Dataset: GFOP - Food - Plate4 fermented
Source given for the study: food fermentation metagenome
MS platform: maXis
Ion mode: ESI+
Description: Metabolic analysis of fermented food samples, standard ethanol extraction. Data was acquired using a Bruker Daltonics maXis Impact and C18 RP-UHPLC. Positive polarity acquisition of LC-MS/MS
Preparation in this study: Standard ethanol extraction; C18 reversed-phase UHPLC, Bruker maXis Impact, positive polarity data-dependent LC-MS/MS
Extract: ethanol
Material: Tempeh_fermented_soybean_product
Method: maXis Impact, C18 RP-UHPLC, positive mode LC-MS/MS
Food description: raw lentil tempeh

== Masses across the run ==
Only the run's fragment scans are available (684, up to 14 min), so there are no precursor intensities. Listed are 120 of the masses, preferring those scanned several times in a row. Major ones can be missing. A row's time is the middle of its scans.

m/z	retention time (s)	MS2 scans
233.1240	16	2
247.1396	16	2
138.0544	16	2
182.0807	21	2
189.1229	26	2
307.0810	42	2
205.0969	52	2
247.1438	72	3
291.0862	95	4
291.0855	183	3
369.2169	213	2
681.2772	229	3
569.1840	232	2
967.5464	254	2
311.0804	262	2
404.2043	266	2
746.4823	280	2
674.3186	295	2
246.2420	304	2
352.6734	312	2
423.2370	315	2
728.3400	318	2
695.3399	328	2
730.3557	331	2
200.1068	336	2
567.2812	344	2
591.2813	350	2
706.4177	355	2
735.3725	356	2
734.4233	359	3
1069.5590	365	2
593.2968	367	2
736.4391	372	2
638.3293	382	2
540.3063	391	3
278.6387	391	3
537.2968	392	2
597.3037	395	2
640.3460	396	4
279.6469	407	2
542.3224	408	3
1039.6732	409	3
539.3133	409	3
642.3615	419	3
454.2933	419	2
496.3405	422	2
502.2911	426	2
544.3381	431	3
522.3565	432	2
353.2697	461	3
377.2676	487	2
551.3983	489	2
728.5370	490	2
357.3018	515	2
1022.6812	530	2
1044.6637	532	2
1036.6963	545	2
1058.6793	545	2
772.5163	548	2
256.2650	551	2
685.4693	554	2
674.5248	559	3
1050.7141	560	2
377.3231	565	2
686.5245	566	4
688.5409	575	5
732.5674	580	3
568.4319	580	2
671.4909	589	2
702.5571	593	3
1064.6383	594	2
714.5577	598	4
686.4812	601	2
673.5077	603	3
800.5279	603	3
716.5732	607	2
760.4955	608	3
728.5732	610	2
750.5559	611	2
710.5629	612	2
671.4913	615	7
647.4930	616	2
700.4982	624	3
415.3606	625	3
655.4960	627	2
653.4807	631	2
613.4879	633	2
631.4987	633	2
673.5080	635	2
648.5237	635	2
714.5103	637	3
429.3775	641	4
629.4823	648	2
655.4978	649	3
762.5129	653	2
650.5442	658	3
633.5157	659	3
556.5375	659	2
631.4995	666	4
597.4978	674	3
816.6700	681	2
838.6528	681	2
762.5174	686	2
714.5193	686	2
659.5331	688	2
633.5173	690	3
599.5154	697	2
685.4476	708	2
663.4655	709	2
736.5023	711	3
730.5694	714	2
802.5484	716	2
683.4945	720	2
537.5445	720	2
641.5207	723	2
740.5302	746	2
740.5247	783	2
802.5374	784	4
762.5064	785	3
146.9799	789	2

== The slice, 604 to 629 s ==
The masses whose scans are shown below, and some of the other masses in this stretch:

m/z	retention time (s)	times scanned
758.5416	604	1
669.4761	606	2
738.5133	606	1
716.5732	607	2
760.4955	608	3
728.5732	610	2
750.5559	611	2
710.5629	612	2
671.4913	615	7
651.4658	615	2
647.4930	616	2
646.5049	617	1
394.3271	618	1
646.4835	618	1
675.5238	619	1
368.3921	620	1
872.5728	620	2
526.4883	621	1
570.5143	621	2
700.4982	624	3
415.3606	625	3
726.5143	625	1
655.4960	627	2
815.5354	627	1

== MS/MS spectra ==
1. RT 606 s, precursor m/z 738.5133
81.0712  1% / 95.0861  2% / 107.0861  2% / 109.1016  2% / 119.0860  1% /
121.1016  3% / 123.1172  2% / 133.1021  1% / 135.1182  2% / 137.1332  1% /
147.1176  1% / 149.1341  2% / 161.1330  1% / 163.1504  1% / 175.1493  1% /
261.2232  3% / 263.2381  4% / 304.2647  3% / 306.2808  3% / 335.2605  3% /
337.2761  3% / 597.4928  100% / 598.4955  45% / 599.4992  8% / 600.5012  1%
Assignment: Likely formula C41H72NO8P ([M+H]+, ion C41H73NO8P+). Likely class: Glycerophospholipids.
Peaks: 597.4928 C39H65O4+

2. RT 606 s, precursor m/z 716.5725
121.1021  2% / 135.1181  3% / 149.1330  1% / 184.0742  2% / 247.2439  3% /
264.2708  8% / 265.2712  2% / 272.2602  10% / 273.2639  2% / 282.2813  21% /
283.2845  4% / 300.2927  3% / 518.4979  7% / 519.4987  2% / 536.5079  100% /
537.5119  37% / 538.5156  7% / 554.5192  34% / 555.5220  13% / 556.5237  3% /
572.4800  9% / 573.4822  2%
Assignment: Likely formula C40H77NO9 ([M+H]+, ion C40H78NO9+). Likely class: Sphingolipids.
Peaks: 264.2708 C18H34N+; 272.2602 C16H34NO2+; 282.2813 C18H36NO+; 518.4979 C34H64NO2+; 536.5079 C34H66NO3+; 554.5192 C34H68NO4+

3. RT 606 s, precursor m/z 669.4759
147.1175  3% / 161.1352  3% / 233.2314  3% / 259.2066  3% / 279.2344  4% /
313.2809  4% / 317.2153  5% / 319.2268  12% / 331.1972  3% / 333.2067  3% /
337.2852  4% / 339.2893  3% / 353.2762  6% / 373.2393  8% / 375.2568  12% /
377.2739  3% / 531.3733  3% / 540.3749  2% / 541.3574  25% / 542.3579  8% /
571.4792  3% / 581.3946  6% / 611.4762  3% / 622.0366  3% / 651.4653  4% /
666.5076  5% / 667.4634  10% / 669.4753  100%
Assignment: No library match. Ranked ion formulas (unconfirmed): C42H61N4O3+, score 0.09. Neutral losses: H2O to 651.4653.

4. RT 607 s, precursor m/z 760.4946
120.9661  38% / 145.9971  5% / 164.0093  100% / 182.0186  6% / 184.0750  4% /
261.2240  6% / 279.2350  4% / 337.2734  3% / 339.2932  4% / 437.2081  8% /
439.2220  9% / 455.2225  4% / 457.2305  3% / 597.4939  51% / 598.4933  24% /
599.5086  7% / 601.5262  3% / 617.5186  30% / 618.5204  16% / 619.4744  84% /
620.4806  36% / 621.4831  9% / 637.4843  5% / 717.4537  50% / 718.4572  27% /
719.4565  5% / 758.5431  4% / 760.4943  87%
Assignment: Elutes with scan 1, and together they fit one molecule, C41H72NO8P, as [M+H]+ there and [M+Na]+ here. The ion is then C41H72NNaO8P+.
Peaks: 145.9971 C2H6NNaO3P+; 182.0186 C2H10NNaO5P+; 261.2240 C18H29O+; 617.5186 C39H69O5+; 618.5204 C40H69NNaO2+; 717.4537 C39H67NaO8P+ (loss of C2H5N); 760.4943 C41H72NNaO8P+ precursor

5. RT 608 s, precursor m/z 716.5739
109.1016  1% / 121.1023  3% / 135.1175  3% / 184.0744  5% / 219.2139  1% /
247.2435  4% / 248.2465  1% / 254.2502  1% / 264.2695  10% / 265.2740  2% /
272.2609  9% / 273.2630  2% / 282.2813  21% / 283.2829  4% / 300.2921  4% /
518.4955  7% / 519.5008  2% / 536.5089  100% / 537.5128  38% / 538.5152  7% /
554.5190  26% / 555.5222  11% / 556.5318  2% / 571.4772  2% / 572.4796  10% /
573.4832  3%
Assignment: Likely formula C40H77NO9 ([M+H]+, ion C40H78NO9+). Likely class: Sphingolipids.
Peaks: 264.2695 C18H34N+; 272.2609 C16H34NO2+; 282.2813 C18H36NO+; 518.4955 C34H64NO2+; 536.5089 C34H66NO3+; 554.5190 C34H68NO4+

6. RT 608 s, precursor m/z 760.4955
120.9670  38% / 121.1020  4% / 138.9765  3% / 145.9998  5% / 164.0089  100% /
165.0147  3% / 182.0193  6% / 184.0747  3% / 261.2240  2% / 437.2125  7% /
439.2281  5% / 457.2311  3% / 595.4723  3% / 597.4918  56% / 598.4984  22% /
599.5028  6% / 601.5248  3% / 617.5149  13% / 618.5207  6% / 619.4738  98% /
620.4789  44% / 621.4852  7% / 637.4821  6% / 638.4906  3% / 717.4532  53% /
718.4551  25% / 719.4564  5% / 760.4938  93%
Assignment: Appears at about the same time as scan 1, and together they fit one molecule, C41H72NO8P, as [M+H]+ there and [M+Na]+ here. So this ion is probably C41H72NNaO8P+.
Peaks: 120.9670 C2H2O4P+; 121.1020 C9H13+; 145.9998 C4H5NO3P+; 717.4532 C39H67NaO8P+ (loss of C2H5N); 760.4938 C41H72NNaO8P+ precursor

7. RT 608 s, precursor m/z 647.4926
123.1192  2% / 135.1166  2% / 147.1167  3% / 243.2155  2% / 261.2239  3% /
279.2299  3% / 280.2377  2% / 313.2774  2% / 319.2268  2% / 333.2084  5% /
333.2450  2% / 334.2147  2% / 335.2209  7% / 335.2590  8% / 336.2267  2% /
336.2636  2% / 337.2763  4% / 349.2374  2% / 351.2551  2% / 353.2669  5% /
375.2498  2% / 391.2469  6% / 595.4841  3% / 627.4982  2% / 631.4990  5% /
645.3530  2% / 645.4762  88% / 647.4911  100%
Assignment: Ion formula probably C37H68NaO7+.

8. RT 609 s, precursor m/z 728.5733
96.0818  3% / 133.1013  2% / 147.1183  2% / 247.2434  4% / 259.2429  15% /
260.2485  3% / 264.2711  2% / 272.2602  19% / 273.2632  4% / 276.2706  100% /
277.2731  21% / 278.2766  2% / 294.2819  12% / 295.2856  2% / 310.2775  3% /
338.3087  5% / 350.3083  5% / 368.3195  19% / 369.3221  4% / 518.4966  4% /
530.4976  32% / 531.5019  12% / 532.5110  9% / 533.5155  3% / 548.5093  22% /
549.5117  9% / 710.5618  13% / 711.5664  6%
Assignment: [M+H]+ of HexCer 35:2;O3, C41H77NO9.
Peaks: 259.2429 C19H31+; 272.2602 C16H34NO2+; 276.2706 C19H34N+; 294.2819 C19H36NO+; 338.3087 C21H40NO2+; 350.3083 C22H40NO2+; 368.3195 C22H42NO3+; 518.4966 C34H64NO2+; 530.4976 C35H64NO2+; 532.5110 C35H66NO2+; 548.5093 C35H66NO3+; 710.5618 C41H76NO8+ (loss of H2O)

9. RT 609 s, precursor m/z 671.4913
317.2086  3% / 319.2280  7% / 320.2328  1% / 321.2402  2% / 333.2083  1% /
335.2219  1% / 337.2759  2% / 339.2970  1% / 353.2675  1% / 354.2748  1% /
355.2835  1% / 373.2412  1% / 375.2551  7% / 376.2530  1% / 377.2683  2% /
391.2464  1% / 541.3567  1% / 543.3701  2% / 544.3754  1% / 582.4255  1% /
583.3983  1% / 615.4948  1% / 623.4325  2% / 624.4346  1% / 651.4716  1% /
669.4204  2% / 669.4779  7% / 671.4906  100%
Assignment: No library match. Ranked ion formulas (unconfirmed): C41H67O7+, score 0.28.

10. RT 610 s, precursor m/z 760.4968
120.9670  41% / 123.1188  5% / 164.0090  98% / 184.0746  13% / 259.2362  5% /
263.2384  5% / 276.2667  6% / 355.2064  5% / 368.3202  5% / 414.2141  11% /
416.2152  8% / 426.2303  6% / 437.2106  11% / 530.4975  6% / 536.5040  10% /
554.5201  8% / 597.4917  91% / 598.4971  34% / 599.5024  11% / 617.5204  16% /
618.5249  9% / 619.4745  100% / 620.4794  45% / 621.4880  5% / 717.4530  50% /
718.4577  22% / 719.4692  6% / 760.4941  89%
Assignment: Elutes with scan 1, and the two masses fit one molecule, C41H72NO8P, as [M+H]+ there and [M+Na]+ here. So this ion is probably C41H72NNaO8P+.
Peaks: 120.9670 C2H2O4P+; 263.2384 C18H31O+; 597.4917 C39H65O4+; 717.4530 C39H67NaO8P+ (loss of C2H5N); 760.4941 C41H72NNaO8P+ precursor

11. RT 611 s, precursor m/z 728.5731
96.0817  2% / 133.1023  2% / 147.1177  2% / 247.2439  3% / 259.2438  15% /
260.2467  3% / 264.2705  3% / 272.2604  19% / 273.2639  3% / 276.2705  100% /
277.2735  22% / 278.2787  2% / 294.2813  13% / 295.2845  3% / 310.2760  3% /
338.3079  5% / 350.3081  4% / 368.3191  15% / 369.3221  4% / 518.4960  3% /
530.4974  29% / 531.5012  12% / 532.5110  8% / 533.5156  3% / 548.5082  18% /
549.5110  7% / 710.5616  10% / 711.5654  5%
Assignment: [M+H]+ of HexCer 35:2;O3, C41H77NO9.
Peaks: 259.2438 C19H31+; 272.2604 C16H34NO2+; 276.2705 C19H34N+; 294.2813 C19H36NO+; 338.3079 C21H40NO2+; 350.3081 C22H40NO2+; 368.3191 C22H42NO3+; 530.4974 C35H64NO2+; 532.5110 C35H66NO2+; 548.5082 C35H66NO3+; 710.5616 C41H76NO8+ (loss of H2O)

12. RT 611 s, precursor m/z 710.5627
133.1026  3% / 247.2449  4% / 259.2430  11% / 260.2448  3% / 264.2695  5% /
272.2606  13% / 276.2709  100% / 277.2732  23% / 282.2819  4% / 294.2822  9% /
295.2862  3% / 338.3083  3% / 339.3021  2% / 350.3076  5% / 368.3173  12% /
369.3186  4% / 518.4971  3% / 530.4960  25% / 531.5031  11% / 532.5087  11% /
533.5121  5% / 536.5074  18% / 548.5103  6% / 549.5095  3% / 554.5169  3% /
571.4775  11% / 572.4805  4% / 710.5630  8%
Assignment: Comes out with scan 8, and the two masses fit one molecule, C41H77NO9, as [M+H]+ there and [M+H-H2O]+ here. So this ion is probably C41H76NO8+.
Peaks: 259.2430 C19H31+; 264.2695 C18H34N+; 272.2606 C16H34NO2+; 276.2709 C19H34N+; 282.2819 C18H36NO+; 294.2822 C19H36NO+; 350.3076 C22H40NO2+; 368.3173 C22H42NO3+; 530.4960 C35H64NO2+; 531.5031 C32H67O5+; 532.5087 C35H66NO2+; 536.5074 C34H66NO3+; 710.5630 C41H76NO8+ precursor

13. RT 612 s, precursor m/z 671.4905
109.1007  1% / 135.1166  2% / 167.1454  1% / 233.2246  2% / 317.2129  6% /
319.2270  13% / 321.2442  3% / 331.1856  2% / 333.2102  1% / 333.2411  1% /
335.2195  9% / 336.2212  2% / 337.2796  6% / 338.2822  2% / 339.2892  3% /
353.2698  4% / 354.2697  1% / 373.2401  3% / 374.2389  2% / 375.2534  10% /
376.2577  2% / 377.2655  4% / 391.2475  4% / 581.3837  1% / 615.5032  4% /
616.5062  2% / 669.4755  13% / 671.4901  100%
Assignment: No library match. Formula: undetermined.

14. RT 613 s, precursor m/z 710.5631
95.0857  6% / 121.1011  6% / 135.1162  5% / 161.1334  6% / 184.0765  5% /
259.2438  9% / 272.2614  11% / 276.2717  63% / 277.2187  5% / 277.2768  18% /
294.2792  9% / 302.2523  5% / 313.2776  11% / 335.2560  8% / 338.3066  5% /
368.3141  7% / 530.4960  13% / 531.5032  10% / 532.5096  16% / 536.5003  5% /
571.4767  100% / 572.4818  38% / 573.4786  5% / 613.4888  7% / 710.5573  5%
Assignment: Appears at about the same time as scan 8, and the two masses fit one molecule, C41H77NO9, as [M+H]+ there and [M+H-H2O]+ here. So this ion is probably C41H76NO8+.
Peaks: 95.0857 C7H11+; 121.1011 C9H13+; 135.1162 C10H15+; 161.1334 C12H17+; 184.0765 C12H10NO+; 259.2438 C19H31+; 277.2187 C18H29O2+; 294.2792 C19H36NO+; 335.2560 C21H35O3+; 338.3066 C21H40NO2+; 368.3141 C22H42NO3+; 530.4960 C35H64NO2+; 531.5032 C32H67O5+; 532.5096 C35H66NO2+; 536.5003 C34H66NO3+; 710.5573 C41H76NO8+ precursor

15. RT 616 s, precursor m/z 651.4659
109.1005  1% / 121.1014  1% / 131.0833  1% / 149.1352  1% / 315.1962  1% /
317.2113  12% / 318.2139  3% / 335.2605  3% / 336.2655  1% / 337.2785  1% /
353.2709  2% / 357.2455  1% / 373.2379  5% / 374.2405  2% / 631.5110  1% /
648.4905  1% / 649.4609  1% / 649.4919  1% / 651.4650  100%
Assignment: Likely formula C39H64O6 ([M+Na]+, ion C39H64NaO6+).
Peaks: 121.1014 C9H13+; 335.2605 C21H35O3+; 353.2709 C21H37O4+; 357.2455 C23H33O3+

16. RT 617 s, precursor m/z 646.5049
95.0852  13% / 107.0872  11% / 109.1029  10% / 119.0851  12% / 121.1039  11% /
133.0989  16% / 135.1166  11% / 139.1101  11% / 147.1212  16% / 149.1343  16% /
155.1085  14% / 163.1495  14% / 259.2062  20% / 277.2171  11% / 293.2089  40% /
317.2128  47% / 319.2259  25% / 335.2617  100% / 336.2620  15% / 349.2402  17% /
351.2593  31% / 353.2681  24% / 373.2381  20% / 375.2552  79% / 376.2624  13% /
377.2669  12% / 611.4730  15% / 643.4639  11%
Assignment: Ion formula probably C39H68NO6+.
Peaks: 95.0852 C7H11+; 107.0872 C8H11+; 109.1029 C8H13+; 119.0851 C9H11+; 135.1166 C10H15+; 139.1101 C9H15O+; 163.1495 C12H19+; 259.2062 C18H27O+; 277.2171 C18H29O2+; 293.2089 C18H29O3+; 317.2128 C20H29O3+; 319.2259 C20H31O3+; 353.2681 C21H37O4+; 373.2381 C23H33O4+; 375.2552 C23H35O4+; 377.2669 C23H37O4+; 611.4730 C39H63O5+ (loss of H2O + NH3)

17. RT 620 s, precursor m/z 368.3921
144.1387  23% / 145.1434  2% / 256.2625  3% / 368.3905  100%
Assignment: [M+H]+ of C24H49NO; a weak lead is 14-methyl-N-octylpentadecanamide, CCCCCCCCNC(=O)CCCCCCCCCCCCC(C)C or something close to it. Likely class: Fatty Acyls.
Peaks: 144.1387 C8H18NO+; 256.2625 C16H34NO+; 368.3905 C24H50NO+ precursor

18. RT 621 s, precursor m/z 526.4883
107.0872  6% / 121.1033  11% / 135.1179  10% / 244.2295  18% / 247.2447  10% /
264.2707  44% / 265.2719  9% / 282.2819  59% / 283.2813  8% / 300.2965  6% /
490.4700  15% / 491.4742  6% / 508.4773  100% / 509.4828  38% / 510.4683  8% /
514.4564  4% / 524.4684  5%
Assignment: Ion formula C32H64NO4+; adduct and structure open. Likely class: Sphingolipids.
Peaks: 107.0872 C8H11+; 135.1179 C10H15+; 244.2295 C14H30NO2+; 264.2707 C18H34N+; 282.2819 C18H36NO+; 508.4773 C32H62NO3+ (loss of H2O)

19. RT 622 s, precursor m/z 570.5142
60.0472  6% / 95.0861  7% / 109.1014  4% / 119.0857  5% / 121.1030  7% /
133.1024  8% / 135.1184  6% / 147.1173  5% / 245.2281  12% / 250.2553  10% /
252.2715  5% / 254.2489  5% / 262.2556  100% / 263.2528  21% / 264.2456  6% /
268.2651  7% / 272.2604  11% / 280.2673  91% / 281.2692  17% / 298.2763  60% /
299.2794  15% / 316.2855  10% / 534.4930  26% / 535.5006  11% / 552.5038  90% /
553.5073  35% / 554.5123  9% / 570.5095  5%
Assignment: Likely formula C34H67NO5 ([M+H]+, ion C34H68NO5+).
Peaks: 95.0861 C7H11+; 109.1014 C8H13+; 119.0857 C9H11+; 133.1024 C10H13+; 135.1184 C10H15+; 147.1173 C11H15+; 245.2281 C18H29+; 250.2553 C17H32N+; 254.2489 C16H32NO+; 262.2556 C18H32N+; 268.2651 C17H34NO+; 272.2604 C16H34NO2+; 298.2763 C18H36NO2+; 316.2855 C18H38NO3+; 534.4930 C34H64NO3+ (loss of 2 H2O); 552.5038 C34H66NO4+ (loss of H2O); 570.5095 C34H68NO5+ precursor

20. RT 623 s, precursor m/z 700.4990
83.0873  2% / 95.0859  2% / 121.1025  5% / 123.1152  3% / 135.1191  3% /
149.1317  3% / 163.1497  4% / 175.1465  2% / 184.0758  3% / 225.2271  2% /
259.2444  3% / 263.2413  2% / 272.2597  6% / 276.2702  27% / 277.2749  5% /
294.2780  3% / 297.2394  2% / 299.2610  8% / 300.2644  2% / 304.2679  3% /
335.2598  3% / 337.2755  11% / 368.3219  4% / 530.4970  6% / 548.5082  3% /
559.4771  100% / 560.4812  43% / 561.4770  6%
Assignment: Likely formula C38H70NO8P ([M+H]+, ion C38H71NO8P+). Likely class: Glycerophospholipids. This scan alone may not settle the call.
Peaks: 121.1025 C9H13+; 272.2597 C16H34NO2+; 276.2702 C19H34N+; 337.2755 C21H37O3+; 559.4771 C36H63O4+

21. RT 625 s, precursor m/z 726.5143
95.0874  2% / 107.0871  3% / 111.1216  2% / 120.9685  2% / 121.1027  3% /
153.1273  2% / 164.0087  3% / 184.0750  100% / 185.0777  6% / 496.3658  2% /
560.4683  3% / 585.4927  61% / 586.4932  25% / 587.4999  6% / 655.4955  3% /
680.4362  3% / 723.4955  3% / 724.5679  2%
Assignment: Ion formula C40H73NO8P+; adduct and structure open. Likely class: Glycerophospholipids.
Peaks: 585.4927 C38H65O4+

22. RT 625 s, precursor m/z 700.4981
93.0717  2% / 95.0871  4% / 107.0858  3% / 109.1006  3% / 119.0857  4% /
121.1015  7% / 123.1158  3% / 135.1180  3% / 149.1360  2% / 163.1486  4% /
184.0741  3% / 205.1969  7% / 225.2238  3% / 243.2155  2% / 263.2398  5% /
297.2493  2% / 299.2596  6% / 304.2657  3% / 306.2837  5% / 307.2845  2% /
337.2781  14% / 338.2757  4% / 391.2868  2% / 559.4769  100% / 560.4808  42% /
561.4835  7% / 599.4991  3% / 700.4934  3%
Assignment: Likely formula C38H70NO8P ([M+H]+, ion C38H71NO8P+). Likely class: Glycerophospholipids.
Peaks: 119.0857 C9H11+; 121.1015 C9H13+; 205.1969 C15H25+; 299.2596 C18H35O3+; 559.4769 C36H63O4+; 700.4934 C38H71NO8P+ precursor

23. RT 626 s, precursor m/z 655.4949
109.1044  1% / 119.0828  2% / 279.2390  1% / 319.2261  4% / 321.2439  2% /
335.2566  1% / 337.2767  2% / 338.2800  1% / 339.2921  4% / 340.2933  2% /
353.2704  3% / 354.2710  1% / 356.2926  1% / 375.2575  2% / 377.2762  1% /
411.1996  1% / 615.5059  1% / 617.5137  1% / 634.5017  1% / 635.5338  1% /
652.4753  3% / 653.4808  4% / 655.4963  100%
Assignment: Likely formula C39H68O6 ([M+Na]+, ion C39H68NaO6+). Likely class: Glycerolipids. This scan alone may not settle the call.
Peaks: 321.2439 C20H33O3+; 337.2767 C21H37O3+; 339.2921 C21H39O3+; 353.2704 C21H37O4+; 655.4963 C39H68NaO6+ precursor

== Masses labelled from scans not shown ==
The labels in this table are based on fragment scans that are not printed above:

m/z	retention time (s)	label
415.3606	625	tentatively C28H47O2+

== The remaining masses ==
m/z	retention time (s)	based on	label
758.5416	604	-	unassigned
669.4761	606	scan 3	unassigned
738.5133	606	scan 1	probably C41H72NO8P [M+H]+
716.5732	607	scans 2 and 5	probably C40H77NO9 [M+H]+
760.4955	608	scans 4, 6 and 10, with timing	probably [M+Na]+ of the molecule that gives 738.5133 (C41H72NO8P)
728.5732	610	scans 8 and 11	HexCer 35:2;O3, C41H77NO9 [M+H]+
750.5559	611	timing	probably [M+Na]+ of the molecule that gives 728.5732 (HexCer 35:2;O3)
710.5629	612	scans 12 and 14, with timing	probably [M+H-H2O]+ of the molecule that gives 728.5732 (HexCer 35:2;O3)
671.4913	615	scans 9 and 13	unassigned
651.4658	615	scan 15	probably C39H64O6 [M+Na]+
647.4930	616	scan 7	tentatively C37H68NaO7+
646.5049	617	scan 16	tentatively C39H68NO6+
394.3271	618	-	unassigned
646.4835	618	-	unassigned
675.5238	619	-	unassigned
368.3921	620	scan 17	tentatively 14-methyl-N-octylpentadecanamide or an isomer, C24H49NO [M+H]+
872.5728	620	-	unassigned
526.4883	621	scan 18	C32H64NO4+
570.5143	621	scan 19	probably C34H67NO5 [M+H]+
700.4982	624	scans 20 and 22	probably C38H70NO8P [M+H]+
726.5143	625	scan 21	C40H73NO8P+
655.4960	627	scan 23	probably C39H68O6 [M+Na]+
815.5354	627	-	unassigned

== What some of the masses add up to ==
- At 606 s, 2 masses probably come from one molecule, C41H72NO8P: 738.5133 [M+H]+ and 760.4955 [M+Na]+.
- At 610 s, 3 masses probably come from one molecule, HexCer 35:2;O3 (C41H77NO9): 728.5732 [M+H]+, 750.5559 [M+Na]+ and 710.5629 [M+H-H2O]+.